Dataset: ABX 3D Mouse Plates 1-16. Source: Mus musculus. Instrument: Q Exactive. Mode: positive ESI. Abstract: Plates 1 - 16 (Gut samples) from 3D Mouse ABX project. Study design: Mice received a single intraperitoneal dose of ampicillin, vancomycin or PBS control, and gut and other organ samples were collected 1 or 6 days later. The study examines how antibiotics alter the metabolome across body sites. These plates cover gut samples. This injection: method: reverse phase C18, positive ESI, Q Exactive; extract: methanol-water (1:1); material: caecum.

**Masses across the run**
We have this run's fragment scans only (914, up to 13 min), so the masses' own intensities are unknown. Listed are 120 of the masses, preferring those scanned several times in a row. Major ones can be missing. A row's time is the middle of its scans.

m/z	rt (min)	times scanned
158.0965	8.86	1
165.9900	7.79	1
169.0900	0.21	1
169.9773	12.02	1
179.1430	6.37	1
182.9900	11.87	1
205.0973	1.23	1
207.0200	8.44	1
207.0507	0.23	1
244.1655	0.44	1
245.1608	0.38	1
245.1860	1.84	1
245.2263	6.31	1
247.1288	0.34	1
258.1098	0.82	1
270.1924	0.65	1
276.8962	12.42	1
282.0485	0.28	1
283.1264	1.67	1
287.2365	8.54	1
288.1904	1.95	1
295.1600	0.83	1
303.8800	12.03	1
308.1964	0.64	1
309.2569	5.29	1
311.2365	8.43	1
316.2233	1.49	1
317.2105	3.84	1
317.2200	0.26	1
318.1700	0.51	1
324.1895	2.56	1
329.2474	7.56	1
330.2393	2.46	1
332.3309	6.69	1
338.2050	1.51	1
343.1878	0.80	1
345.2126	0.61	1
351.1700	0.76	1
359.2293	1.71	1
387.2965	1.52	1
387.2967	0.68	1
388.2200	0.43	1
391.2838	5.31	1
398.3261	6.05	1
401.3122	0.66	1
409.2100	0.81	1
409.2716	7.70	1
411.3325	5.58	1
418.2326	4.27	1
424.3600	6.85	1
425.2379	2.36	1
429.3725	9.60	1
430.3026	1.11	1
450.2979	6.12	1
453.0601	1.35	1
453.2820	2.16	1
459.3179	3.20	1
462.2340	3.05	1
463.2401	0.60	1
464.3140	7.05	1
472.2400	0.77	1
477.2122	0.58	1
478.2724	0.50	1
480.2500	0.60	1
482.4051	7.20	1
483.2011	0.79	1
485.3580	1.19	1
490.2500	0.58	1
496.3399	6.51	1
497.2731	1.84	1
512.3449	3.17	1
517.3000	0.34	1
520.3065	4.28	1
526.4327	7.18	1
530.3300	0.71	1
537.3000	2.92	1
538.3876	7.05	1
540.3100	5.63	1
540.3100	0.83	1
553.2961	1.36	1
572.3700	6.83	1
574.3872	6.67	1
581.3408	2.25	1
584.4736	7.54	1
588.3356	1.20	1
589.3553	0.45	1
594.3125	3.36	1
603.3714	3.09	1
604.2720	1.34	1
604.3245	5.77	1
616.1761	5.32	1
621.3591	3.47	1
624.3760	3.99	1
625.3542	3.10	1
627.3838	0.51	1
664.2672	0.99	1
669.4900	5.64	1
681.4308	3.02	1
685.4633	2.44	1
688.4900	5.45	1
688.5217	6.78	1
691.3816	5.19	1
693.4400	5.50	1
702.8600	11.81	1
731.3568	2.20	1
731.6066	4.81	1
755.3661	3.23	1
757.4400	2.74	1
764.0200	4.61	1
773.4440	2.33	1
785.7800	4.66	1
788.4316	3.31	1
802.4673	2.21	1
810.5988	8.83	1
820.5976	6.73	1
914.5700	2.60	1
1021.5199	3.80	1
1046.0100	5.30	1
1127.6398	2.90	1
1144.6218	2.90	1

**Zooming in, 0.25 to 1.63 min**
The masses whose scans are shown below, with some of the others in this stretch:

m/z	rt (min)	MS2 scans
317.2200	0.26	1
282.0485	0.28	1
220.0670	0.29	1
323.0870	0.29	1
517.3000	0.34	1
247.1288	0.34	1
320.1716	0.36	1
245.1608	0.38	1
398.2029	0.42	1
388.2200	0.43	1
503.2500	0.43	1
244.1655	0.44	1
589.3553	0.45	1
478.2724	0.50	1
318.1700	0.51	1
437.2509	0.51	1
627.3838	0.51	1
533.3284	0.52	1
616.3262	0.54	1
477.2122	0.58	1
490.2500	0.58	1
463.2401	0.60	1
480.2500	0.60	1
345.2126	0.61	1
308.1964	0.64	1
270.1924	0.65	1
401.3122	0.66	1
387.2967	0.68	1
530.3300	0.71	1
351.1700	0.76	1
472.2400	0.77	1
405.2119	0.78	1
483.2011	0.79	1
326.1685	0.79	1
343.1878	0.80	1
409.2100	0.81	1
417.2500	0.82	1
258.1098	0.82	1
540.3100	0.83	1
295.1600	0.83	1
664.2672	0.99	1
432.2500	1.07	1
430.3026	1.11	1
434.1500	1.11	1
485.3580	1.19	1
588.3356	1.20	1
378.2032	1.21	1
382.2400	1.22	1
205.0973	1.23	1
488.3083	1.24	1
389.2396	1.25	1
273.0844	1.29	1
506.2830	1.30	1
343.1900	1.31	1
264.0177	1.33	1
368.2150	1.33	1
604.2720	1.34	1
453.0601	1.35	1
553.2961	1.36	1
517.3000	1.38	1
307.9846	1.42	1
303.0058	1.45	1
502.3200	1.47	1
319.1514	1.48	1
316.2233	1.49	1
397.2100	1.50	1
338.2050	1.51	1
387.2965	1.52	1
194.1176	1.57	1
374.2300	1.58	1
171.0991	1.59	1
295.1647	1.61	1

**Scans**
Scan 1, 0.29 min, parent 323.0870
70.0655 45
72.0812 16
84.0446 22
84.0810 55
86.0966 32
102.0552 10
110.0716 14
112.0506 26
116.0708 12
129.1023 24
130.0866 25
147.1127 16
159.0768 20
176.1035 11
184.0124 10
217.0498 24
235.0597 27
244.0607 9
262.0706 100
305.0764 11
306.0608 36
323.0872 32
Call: Best formula C14H14N2O7 as [M+H]+; not identified further.
Peak assignments:
- 323.0872 C14H15N2O7+ precursor
- 306.0608 C14H12NO7+ (loss of NH3)
- 305.0764 C14H13N2O6+ (loss of H2O)
- 262.0706 C13H12NO5+ (loss of CH3NO2)
- 244.0607 C13H10NO4+ (loss of CH5NO3)
- 235.0597 C12H11O5+ (loss of C2H4N2O2)
- 217.0498 C12H9O4+
- 184.0124 C6H4N2O5+•
- 159.0768 C6H11N2O3+
- 116.0708 C5H10NO2+
- 102.0552 C4H8NO2+
- 84.0810 C5H10N+
- 84.0446 C4H6NO+
- 72.0812 C4H10N+
- 70.0655 C4H8N+

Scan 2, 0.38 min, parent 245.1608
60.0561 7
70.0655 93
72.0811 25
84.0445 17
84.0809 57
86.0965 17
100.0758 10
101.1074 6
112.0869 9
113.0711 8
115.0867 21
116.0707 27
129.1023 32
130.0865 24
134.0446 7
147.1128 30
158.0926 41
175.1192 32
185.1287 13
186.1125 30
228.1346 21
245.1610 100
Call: C10H21N4O3+; most likely C10H20N4O3 as [M+H]+. No structure assigned. Estimated probability 0.87. Class: Carboxylic acids and derivatives.
Ranked candidates for C10H20N4O3 [M+H]+:
- C4:0 N-Acyl Arginine, CCCC(=O)NC(CCCNC(=N)N)C(=O)O (in silico) 7%
- CC(C)C(=O)NC(CCCNC(=N)N)C(=O)O (in silico) 4%
- not listed 89%
Peak assignments:
- 245.1610 C10H21N4O3+ precursor
- 228.1346 C10H18N3O3+ (loss of NH3)
- 186.1125 C9H16NO3+ (loss of CH5N3)
- 185.1287 C9H17N2O2+ (loss of CH4N2O)
- 175.1192 C6H15N4O2+ (loss of C4H6O)
- 158.0926 C6H12N3O2+ (loss of C4H9NO)
- 147.1128 C6H15N2O2+ (loss of C4H6N2O)
- 130.0865 C6H12NO2+
- 116.0707 C5H10NO2+
- 115.0867 C5H11N2O+
- 113.0711 C5H9N2O+
- 112.0869 C5H10N3+
- 101.1074 C5H13N2+
- 100.0758 C5H10NO+
- 86.0965 C5H12N+
- 84.0809 C5H10N+
- 84.0445 C4H6NO+
- 72.0811 C4H10N+
- 70.0655 C4H8N+

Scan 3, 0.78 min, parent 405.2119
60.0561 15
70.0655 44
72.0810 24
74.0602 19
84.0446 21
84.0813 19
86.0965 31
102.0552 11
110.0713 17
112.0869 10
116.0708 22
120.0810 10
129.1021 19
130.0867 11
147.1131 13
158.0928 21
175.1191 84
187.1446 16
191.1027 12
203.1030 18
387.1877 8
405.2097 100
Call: Low-mass fragments fit 158.0928 C6H12N3O2+, 147.1131 C6H15N2O2+, 130.0867 C6H12NO2+, 120.0810 C8H10N+, 116.0708 C5H10NO2+, 112.0869 C5H10N3+, 110.0713 C5H8N3+, 102.0552 C4H8NO2+, 86.0965 C5H12N+, 84.0813 C5H10N+, 84.0446 C4H6NO+, 74.0602 C3H8NO+, 72.0810 C4H10N+, 70.0655 C4H8N+. Often a marker: 110.0713 (histidine immonium), 86.0965 (leucine or isoleucine immonium), 84.0813 (lysine or pipecolate immonium); isomers are possible. Candidate ion formulas, none certain: C20H29N4O5+ 0.23. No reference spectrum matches.

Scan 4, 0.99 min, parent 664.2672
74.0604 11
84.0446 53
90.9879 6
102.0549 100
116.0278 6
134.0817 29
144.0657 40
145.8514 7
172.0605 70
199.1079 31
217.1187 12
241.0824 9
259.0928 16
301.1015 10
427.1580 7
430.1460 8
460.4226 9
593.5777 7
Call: C26H42N5O15+; most likely C26H41N5O15 as [M+H]+. No structure assigned. Estimated probability 0.92. Class: Carboxylic acids and derivatives.
Ranked candidates for C26H41N5O15 [M+H]+:
- COC(=O)C(NC(=O)C(NC(=O)C(CCC(=O)O)NC(=O)C(CCC(=O)O)NC(=O)C(CCC(=O)O)NC(C)=O)C(C)O)C(C)O (in silico) 12%
- not listed 88%
Peak assignments:
- 430.1460 C17H24N3O10+
- 427.1580 C15H27N2O12+
- 259.0928 C10H15N2O6+
- 241.0824 C10H13N2O5+
- 217.1187 C9H17N2O4+
- 199.1079 C9H15N2O3+
- 172.0605 C7H10NO4+
- 144.0657 C6H10NO3+
- 134.0817 C5H12NO3+
- 102.0549 C4H8NO2+
- 84.0446 C4H6NO+
- 74.0604 C3H8NO+

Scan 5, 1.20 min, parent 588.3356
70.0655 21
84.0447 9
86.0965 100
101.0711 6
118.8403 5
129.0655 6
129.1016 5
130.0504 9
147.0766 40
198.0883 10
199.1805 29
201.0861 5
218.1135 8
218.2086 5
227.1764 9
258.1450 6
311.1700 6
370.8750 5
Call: C25H46N7O9+; most likely C25H45N7O9 as [M+H]+. No structure assigned. This scan alone may not settle the call. Estimated probability 0.82.
Peak assignments:
- 311.1700 C13H27O8+
- 258.1450 C11H20N3O4+
- 227.1764 C12H23N2O2+
- 218.2086 C8H24N7+
- 218.1135 C8H16N3O4+
- 199.1805 C11H23N2O+
- 198.0883 C8H12N3O3+
- 147.0766 C5H11N2O3+
- 130.0504 C5H8NO3+
- 129.0655 C5H9N2O2+
- 101.0711 C4H9N2O+
- 86.0965 C5H12N+
- 84.0447 C4H6NO+
- 70.0655 C4H8N+

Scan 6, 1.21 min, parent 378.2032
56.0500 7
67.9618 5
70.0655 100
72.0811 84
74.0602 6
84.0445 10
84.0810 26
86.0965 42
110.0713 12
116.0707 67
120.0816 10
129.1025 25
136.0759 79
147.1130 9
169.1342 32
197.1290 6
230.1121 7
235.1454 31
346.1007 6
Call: [M+H]+ of C19H27N3O5; a weak lead is Val-Tyr-Pro, CC(C)C(N)C(=O)NC(Cc1ccc(O)cc1)C(=O)N1CCCC1C(=O)O or something close to it. Estimated probability 0.52. Class: Carboxylic acids and derivatives.
Ranked candidates for C19H27N3O5 [M+H]+:
- Val-Tyr-Pro, CC(C)C(N)C(=O)NC(Cc1ccc(O)cc1)C(=O)N1CCCC1C(=O)O 25%
- Tyr-Val-Pro, CC(C)C(NC(=O)C(N)Cc1ccc(O)cc1)C(=O)N1CCCC1C(=O)O 21%
- not listed 54%
Peak assignments:
- 235.1454 C13H19N2O2+
- 197.1290 C10H17N2O2+
- 169.1342 C9H17N2O+
- 147.1130 C6H15N2O2+
- 136.0759 C8H10NO+
- 120.0816 C8H10N+
- 116.0707 C5H10NO2+
- 110.0713 C5H8N3+
- 86.0965 C5H12N+
- 84.0810 C5H10N+
- 84.0445 C4H6NO+
- 74.0602 C3H8NO+
- 72.0811 C4H10N+
- 70.0655 C4H8N+
- 56.0500 C3H6N+

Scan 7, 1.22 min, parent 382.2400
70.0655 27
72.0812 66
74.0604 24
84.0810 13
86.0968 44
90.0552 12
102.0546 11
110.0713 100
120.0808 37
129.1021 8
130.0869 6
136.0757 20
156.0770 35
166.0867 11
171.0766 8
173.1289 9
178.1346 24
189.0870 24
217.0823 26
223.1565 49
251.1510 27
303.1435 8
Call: Low-mass fragments fit 173.1289 C8H17N2O2+, 171.0766 C7H11N2O3+, 156.0770 C6H10N3O2+, 136.0757 C8H10NO+, 130.0869 C6H12NO2+, 120.0808 C8H10N+, 110.0713 C5H8N3+, 102.0546 C4H8NO2+, 90.0552 C3H8NO2+, 86.0968 C5H12N+, 84.0810 C5H10N+, 74.0604 C3H8NO+, 72.0812 C4H10N+, 70.0655 C4H8N+. Often a marker: 136.0757 (tyrosine immonium), 120.0808 (phenylalanine immonium), 110.0713 (histidine immonium); isomers are possible. No formula scored well. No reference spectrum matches.

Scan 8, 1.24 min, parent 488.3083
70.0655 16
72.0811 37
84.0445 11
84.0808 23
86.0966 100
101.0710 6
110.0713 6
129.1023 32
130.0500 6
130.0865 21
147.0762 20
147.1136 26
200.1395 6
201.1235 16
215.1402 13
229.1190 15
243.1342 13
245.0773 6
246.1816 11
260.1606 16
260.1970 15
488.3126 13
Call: C22H42N5O7+; most likely C22H41N5O7 as [M+H]+. No structure assigned. Estimated probability 0.85. Class: Polypeptides.
Ranked candidates for C22H41N5O7 [M+H]+:
- CC(C)CC(NC(=O)C(N)CCC(=O)O)C(=O)NC(C(=O)NC(CCCCN)C(=O)O)C(C)C (in silico) 5%
- CCC(C)C(NC(=O)C(N)CCC(=O)O)C(=O)NC(C(=O)NC(CCCCN)C(=O)O)C(C)C (in silico) 3%
- CC(C)CC(N)C(=O)NC(CCC(=O)O)C(=O)NC(C(=O)NC(CCCCN)C(=O)O)C(C)C (in silico) 3%
- not listed 89%
Peak assignments:
- 488.3126 C22H42N5O7+ precursor
- 260.1970 C12H26N3O3+
- 260.1606 C11H22N3O4+
- 246.1816 C11H24N3O3+
- 245.0773 C9H13N2O6+
- 243.1342 C11H19N2O4+
- 229.1190 C10H17N2O4+
- 201.1235 C9H17N2O3+
- 200.1395 C9H18N3O2+
- 147.1136 C6H15N2O2+
- 147.0762 C5H11N2O3+
- 130.0865 C6H12NO2+
- 130.0500 C5H8NO3+
- 110.0713 C5H8N3+
- 101.0710 C4H9N2O+
- 86.0966 C5H12N+
- 84.0808 C5H10N+
- 84.0445 C4H6NO+
- 72.0811 C4H10N+
- 70.0655 C4H8N+

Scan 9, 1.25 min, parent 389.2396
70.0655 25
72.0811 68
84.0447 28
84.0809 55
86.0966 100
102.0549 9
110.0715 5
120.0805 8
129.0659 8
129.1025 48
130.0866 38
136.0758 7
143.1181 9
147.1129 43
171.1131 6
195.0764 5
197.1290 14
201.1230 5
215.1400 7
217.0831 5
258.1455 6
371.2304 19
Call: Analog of isoleucyl-lysine (CCC(C)C(N)C(=O)NC(CCCCN)C(=O)O); mass difference +129.0426, +C5H7NO3. That gives C17H32N4O6 ([M+H]+). The scaffold is a hypothesis.
Peak assignments:
- 371.2304 C17H31N4O5+ (loss of H2O)
- 258.1455 C11H20N3O4+
- 217.0831 C8H13N2O5+
- 215.1400 C10H19N2O3+
- 201.1230 C9H17N2O3+
- 197.1290 C10H17N2O2+
- 147.1129 C6H15N2O2+
- 143.1181 C7H15N2O+
- 130.0866 C6H12NO2+
- 129.0659 C5H9N2O2+
- 120.0805 C8H10N+
- 102.0549 C4H8NO2+
- 86.0966 C5H12N+
- 84.0809 C5H10N+
- 84.0447 C4H6NO+
- 72.0811 C4H10N+
- 70.0655 C4H8N+

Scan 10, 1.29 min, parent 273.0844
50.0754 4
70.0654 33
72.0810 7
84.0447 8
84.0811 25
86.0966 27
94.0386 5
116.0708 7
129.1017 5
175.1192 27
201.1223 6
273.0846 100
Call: The ion is C12H14N2NaO4+. This ion alone may not settle the call. Estimated probability 0.92.
Peak assignments:
- 273.0846 C12H14N2NaO4+ precursor
- 116.0708 C5H10NO2+
- 84.0811 C5H10N+
- 84.0447 C4H6NO+
- 72.0810 C4H10N+
- 70.0654 C4H8N+

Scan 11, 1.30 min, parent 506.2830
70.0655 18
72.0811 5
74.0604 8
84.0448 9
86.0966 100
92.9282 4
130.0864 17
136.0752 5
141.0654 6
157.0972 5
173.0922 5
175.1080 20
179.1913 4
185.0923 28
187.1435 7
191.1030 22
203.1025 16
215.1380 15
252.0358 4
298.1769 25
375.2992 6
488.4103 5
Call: Best ion formula, uncertain: C21H40N5O9+. Estimated probability 0.65.
Ranked candidates for C21H39N5O9 [M+H]+:
- CC(C)CC(NC(=O)C(NC(=O)C(N)C(C)O)C(C)O)C(=O)NC(C(=O)NC(C)C(=O)O)C(C)O (in silico) 11%
- not listed 89%
Peak assignments:
- 298.1769 C14H24N3O4+
- 203.1025 C8H15N2O4+
- 191.1030 C7H15N2O4+
- 187.1435 C9H19N2O2+
- 185.0923 C8H13N2O3+
- 175.1080 C7H15N2O3+
- 173.0922 C7H13N2O3+
- 157.0972 C7H13N2O2+
- 141.0654 C6H9N2O2+
- 136.0752 C8H10NO+
- 130.0864 C6H12NO2+
- 86.0966 C5H12N+
- 84.0448 C4H6NO+
- 74.0604 C3H8NO+
- 72.0811 C4H10N+
- 70.0655 C4H8N+

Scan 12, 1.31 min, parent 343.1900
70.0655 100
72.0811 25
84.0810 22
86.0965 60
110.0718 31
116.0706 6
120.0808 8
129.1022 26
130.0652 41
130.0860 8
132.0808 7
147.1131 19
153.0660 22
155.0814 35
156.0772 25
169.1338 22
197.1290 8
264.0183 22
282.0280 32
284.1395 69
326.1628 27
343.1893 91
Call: Losses from the precursor: NH3 to 326.1628. Low-mass fragments fit 169.1338 C9H17N2O+, 153.0660 C7H9N2O2+, 147.1131 C6H15N2O2+, 132.0808 C9H10N+, 130.0652 C9H8N+, 120.0808 C8H10N+, 116.0706 C5H10NO2+, 86.0965 C5H12N+, 84.0810 C5H10N+, 72.0811 C4H10N+, 70.0655 C4H8N+. Often a marker: 130.0652 (indole methylene), 86.0965 (leucine or isoleucine immonium), 84.0810 (lysine or pipecolate immonium); isomers are possible. No formula scored well. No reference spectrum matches.

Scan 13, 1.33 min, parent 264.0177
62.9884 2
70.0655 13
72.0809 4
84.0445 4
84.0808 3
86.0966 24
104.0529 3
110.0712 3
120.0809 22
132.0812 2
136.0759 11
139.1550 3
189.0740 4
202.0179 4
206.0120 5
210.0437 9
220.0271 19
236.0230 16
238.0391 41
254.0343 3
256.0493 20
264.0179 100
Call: Losses from the precursor: CO to 236.0230, CO2 to 220.0271. Low-mass fragments fit 84.0445 C4H6NO+, 70.0655 C4H8N+. Often a marker: 70.0655 (proline immonium); isomers are possible. No formula scored well. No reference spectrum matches.

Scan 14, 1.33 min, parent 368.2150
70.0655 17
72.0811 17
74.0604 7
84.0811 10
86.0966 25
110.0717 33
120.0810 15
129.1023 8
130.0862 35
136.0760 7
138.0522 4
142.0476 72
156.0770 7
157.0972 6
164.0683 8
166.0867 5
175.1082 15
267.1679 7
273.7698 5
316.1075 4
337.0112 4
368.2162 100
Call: C16H31N3NaO5+; most likely C16H31N3O5 as [M+Na]+. No structure assigned. This ion alone may not settle the call. Estimated probability 0.83.
Peak assignments:
- 368.2162 C16H31N3NaO5+ precursor
- 267.1679 C12H24N2NaO3+
- 175.1082 C7H15N2O3+
- 166.0867 C9H12NO2+
- 164.0683 C7H11NNaO2+
- 157.0972 C7H13N2O2+
- 156.0770 C6H10N3O2+
- 142.0476 C4H9NNaO3+
- 138.0522 C5H9NNaO2+
- 136.0760 C8H10NO+
- 130.0862 C6H12NO2+
- 120.0810 C8H10N+
- 110.0717 C5H8N3+
- 86.0966 C5H12N+
- 84.0811 C5H10N+
- 74.0604 C3H8NO+
- 72.0811 C4H10N+
- 70.0655 C4H8N+

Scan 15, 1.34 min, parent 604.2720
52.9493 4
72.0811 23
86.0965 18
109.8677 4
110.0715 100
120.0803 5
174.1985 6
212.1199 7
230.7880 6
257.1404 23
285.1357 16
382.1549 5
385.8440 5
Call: Best ion formula, uncertain: C27H38N7O9+. Estimated probability 0.67.
Peak assignments:
- 382.1549 C24H20N3O2+
- 285.1357 C15H17N4O2+
- 257.1404 C14H17N4O+
- 120.0803 C8H10N+
- 110.0715 C5H8N3+
- 86.0965 C5H12N+
- 72.0811 C4H10N+

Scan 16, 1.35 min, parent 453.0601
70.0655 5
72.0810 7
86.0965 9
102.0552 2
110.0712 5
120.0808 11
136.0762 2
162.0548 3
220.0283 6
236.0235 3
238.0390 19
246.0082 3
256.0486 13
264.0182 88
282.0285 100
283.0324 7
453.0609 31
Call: Low-mass fragments fit 120.0808 C8H10N+, 110.0712 C5H8N3+, 86.0965 C5H12N+, 72.0810 C4H10N+. Candidate ion formulas, none certain: C18H17N2O10S+ 0.49. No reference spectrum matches.

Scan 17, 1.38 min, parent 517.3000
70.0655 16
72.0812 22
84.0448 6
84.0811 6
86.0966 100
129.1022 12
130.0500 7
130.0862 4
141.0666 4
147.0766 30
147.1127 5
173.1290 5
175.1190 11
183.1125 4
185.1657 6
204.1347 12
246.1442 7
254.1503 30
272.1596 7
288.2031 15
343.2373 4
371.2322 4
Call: Best ion formula, uncertain: C22H41N6O8+. Estimated probability 0.73. Class: Carboxylic acids and derivatives.
Peak assignments:
- 288.2031 C12H26N5O3+
- 254.1503 C12H20N3O3+
- 246.1442 C10H20N3O4+
- 204.1347 C8H18N3O3+
- 185.1657 C10H21N2O+
- 175.1190 C6H15N4O2+
- 173.1290 C8H17N2O2+
- 147.1127 C6H15N2O2+
- 147.0766 C5H11N2O3+
- 130.0862 C6H12NO2+
- 130.0500 C5H8NO3+
- 86.0966 C5H12N+
- 84.0811 C5H10N+
- 84.0448 C4H6NO+
- 72.0812 C4H10N+
- 70.0655 C4H8N+

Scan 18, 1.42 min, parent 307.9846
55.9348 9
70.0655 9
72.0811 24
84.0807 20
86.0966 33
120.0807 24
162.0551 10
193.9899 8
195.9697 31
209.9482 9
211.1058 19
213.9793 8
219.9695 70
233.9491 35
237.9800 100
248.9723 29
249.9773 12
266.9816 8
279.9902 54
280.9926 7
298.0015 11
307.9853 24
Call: Reads as inorganic or metal-containing ion. Estimated probability 0.80.

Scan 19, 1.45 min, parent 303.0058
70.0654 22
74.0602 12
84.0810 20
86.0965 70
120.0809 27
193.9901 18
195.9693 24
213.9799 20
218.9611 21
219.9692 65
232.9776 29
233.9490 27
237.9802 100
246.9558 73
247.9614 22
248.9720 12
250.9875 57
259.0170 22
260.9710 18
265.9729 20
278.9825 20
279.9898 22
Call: Reads as inorganic or metal-containing ion. Estimated probability 0.80.

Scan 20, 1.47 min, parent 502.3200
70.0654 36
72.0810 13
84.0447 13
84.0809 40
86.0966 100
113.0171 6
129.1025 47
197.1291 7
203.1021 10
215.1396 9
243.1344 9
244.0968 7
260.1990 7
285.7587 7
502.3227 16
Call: Low-mass fragments fit 86.0966 C5H12N+, 84.0809 C5H10N+, 84.0447 C4H6NO+, 72.0810 C4H10N+, 70.0654 C4H8N+. Often a marker: 86.0966 (leucine or isoleucine immonium), 84.0809 (lysine or pipecolate immonium), 70.0654 (proline immonium); isomers are possible. No formula scored well. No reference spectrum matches.

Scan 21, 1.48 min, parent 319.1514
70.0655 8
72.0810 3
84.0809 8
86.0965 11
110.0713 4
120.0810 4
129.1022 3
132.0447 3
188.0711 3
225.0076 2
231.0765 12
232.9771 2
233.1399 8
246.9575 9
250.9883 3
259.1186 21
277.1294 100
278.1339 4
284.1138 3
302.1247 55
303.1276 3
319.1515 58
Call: Best ion formula, uncertain: C14H19N6O3+. Estimated probability 0.77.
Peak assignments:
- 319.1515 C14H19N6O3+ precursor
- 302.1247 C14H16N5O3+ (loss of NH3)
- 277.1294 C13H17N4O3+ (loss of CH2N2)
- 259.1186 C13H15N4O2+ (loss of CH4N2O)
- 233.1399 C12H17N4O+ (loss of C2H2N2O2)
- 231.0765 C12H11N2O3+ (loss of C2H8N4)
- 120.0810 C8H10N+
- 110.0713 C5H8N3+
- 86.0965 C5H12N+
- 84.0809 C5H10N+
- 70.0655 C4H8N+

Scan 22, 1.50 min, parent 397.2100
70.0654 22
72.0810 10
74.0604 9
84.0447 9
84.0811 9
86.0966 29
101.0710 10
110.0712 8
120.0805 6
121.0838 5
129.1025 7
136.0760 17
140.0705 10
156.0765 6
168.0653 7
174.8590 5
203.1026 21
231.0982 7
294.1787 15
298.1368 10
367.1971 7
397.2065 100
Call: Low-mass fragments fit 156.0765 C6H10N3O2+, 136.0760 C8H10NO+, 120.0805 C8H10N+, 110.0712 C5H8N3+, 101.0710 C4H9N2O+, 86.0966 C5H12N+, 84.0811 C5H10N+, 84.0447 C4H6NO+, 74.0604 C3H8NO+, 72.0810 C4H10N+, 70.0654 C4H8N+. Often a marker: 136.0760 (tyrosine immonium), 120.0805 (phenylalanine immonium), 110.0712 (histidine immonium); isomers are possible. No formula scored well. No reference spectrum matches.

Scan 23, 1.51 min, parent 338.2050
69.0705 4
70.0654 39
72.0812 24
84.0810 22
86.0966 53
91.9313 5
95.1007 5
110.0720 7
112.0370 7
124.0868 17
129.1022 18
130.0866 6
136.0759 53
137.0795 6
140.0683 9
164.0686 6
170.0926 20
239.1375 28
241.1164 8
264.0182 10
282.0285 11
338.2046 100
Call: C15H29N3NaO4+; most likely C15H29N3O4 as [M+Na]+. No structure assigned. Estimated probability 0.89.
Peak assignments:
- 338.2046 C15H29N3NaO4+ precursor
- 241.1164 C9H18N2NaO4+ (loss of C6H11N)
- 239.1375 C10H20N2NaO3+ (loss of C5H9NO)
- 170.0926 C7H12N3O2+
- 164.0686 C7H11NNaO2+
- 140.0683 C5H11NNaO2+
- 136.0759 C8H10NO+
- 130.0866 C6H12NO2+
- 124.0868 C6H10N3+
- 112.0370 C3H7NNaO2+
- 110.0720 C5H8N3+
- 86.0966 C5H12N+
- 84.0810 C5H10N+
- 72.0812 C4H10N+
- 70.0654 C4H8N+
- 69.0705 C5H9+

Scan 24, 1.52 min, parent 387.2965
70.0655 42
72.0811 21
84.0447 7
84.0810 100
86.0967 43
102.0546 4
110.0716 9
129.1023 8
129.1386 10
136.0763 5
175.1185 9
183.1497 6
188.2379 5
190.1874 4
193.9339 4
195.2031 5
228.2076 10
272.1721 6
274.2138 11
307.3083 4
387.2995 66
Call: Low-mass fragments fit 129.1386 C7H17N2+, 110.0716 C5H8N3+, 86.0967 C5H12N+, 84.0810 C5H10N+, 84.0447 C4H6NO+, 72.0811 C4H10N+, 70.0655 C4H8N+. Often a marker: 86.0967 (leucine or isoleucine immonium), 84.0810 (lysine or pipecolate immonium), 70.0655 (proline immonium); isomers are possible. Candidate ion formulas, none certain: C19H39N4O4+ 0.37. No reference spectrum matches.

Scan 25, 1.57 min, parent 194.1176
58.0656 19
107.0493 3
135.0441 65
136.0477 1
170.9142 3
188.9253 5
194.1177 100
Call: Tentatively (4-carboxyphenyl)methyl-trimethylazanium, C[N+](C)(C)Cc1ccc(C(=O)O)cc1 (C11H16NO2, [M]+). Estimated probability 0.58.
Ranked candidates for C11H16NO2 [M]+:
- (4-carboxyphenyl)methyl-trimethylazanium, C[N+](C)(C)Cc1ccc(C(=O)O)cc1 58%
- (3-carboxyphenyl)methyl-trimethylazanium, C[N+](C)(C)Cc1cccc(C(=O)O)c1 6%
- not listed 36%
Peak assignments:
- 194.1177 C11H16NO2+ precursor
- 135.0441 C8H7O2+ (loss of C3H9N)
- 107.0493 C7H7O+ (loss of C4H9NO)
- 58.0656 C3H8N+

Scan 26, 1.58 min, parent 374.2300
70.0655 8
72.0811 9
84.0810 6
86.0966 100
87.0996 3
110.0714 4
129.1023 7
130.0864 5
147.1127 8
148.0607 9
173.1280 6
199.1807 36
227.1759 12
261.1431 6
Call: [M+H]+ of C17H31N3O6; a weak lead is Ile-Ile-Glu, CCC(C)C(N)C(=O)NC(C(=O)NC(CCC(=O)O)C(=O)O)C(C)CC or something close to it. Estimated probability 0.51.
Ranked candidates for C17H31N3O6 [M+H]+:
- Ile-Ile-Glu, CCC(C)C(N)C(=O)NC(C(=O)NC(CCC(=O)O)C(=O)O)C(C)CC 16%
- Leu-Leu-Glu, CC(C)CC(N)C(=O)NC(CC(C)C)C(=O)NC(CCC(=O)O)C(=O)O 10%
- Ile-Leu-Glu, CCC(C)C(N)C(=O)NC(CC(C)C)C(=O)NC(CCC(=O)O)C(=O)O 7%
- Leu-Ile-Glu, CCC(C)C(NC(=O)C(N)CC(C)C)C(=O)NC(CCC(=O)O)C(=O)O 5%
- not listed 62%
Peak assignments:
- 227.1759 C12H23N2O2+
- 199.1807 C11H23N2O+
- 173.1280 C8H17N2O2+
- 148.0607 C5H10NO4+
- 147.1127 C6H15N2O2+
- 130.0864 C6H12NO2+
- 110.0714 C5H8N3+
- 86.0966 C5H12N+
- 84.0810 C5H10N+
- 72.0811 C4H10N+
- 70.0655 C4H8N+

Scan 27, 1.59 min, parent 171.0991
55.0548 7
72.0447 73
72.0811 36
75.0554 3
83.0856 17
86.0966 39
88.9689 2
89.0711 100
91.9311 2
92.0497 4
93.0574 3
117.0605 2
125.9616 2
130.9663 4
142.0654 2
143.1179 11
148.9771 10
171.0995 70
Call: No formula scored well. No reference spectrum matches.

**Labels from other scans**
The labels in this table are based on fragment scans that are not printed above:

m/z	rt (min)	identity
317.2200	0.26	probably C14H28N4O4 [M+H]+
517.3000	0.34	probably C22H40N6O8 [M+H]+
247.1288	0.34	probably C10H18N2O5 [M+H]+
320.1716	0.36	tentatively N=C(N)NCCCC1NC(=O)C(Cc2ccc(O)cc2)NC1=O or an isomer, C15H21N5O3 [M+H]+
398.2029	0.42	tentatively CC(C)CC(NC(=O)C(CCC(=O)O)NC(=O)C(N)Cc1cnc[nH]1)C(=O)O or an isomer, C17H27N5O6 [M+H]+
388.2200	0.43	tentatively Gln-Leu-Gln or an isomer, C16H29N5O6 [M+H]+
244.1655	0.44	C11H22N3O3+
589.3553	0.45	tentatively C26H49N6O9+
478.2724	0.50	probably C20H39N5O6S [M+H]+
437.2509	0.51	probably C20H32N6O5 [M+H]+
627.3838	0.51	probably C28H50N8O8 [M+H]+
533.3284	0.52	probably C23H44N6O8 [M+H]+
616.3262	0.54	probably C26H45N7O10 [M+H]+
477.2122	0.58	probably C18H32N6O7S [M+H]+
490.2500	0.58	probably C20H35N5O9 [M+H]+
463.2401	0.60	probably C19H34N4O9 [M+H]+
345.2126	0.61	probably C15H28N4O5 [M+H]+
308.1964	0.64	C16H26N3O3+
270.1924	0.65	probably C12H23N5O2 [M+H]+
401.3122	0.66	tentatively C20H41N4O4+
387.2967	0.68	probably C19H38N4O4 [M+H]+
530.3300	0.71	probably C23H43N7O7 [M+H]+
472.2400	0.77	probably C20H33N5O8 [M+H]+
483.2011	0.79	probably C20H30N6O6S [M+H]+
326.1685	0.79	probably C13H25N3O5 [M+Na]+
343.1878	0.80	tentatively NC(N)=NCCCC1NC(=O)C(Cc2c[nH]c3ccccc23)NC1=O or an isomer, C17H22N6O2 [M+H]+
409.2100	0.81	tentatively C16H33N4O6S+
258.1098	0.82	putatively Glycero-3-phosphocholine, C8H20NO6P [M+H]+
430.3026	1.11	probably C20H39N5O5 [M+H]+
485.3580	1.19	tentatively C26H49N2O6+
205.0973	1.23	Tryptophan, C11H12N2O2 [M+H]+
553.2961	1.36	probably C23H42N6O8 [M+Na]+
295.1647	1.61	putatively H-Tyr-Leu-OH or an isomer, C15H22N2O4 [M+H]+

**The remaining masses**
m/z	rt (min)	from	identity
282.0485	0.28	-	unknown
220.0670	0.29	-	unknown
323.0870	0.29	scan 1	probably C14H14N2O7 [M+H]+
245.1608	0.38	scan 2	probably C10H20N4O3 [M+H]+
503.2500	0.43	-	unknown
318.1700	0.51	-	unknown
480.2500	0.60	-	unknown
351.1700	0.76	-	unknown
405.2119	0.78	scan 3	unknown
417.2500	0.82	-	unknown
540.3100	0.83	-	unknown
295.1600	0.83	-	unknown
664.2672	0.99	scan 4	probably C26H41N5O15 [M+H]+
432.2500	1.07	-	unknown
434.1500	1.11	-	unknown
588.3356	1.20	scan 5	probably C25H45N7O9 [M+H]+
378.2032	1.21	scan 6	tentatively Val-Tyr-Pro or an isomer, C19H27N3O5 [M+H]+
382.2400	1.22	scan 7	unknown
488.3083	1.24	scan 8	probably C22H41N5O7 [M+H]+
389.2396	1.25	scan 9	probably C17H32N4O6 [M+H]+
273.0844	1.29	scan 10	probably C12H14N2NaO4+
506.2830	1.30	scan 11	tentatively C21H40N5O9+
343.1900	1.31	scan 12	unknown
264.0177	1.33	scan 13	unknown
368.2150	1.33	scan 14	probably C16H31N3O5 [M+Na]+
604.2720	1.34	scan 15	tentatively C27H38N7O9+
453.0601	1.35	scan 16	unknown
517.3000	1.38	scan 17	tentatively C22H41N6O8+
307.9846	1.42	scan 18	probably an inorganic or metal-containing ion
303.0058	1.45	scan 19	probably an inorganic or metal-containing ion
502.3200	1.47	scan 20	unknown
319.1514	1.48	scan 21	tentatively C14H19N6O3+
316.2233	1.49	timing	probably [M+H]+ of the molecule that gives 338.2050 (C15H29N3O4)
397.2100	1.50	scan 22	unknown
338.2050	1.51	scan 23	probably C15H29N3O4 [M+Na]+
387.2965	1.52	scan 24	unknown
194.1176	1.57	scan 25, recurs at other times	tentatively (4-carboxyphenyl)methyl-trimethylazanium, C11H16NO2 [M]+, usually a lab contaminant (perhaps background, or a peak's tail)
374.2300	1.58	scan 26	tentatively Ile-Ile-Glu or an isomer, C17H31N3O6 [M+H]+
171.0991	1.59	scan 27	unknown

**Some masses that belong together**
- At 1.51 min, 2 masses probably come from one molecule, C15H29N3O4: 338.2050 [M+Na]+ and 316.2233 [M+H]+.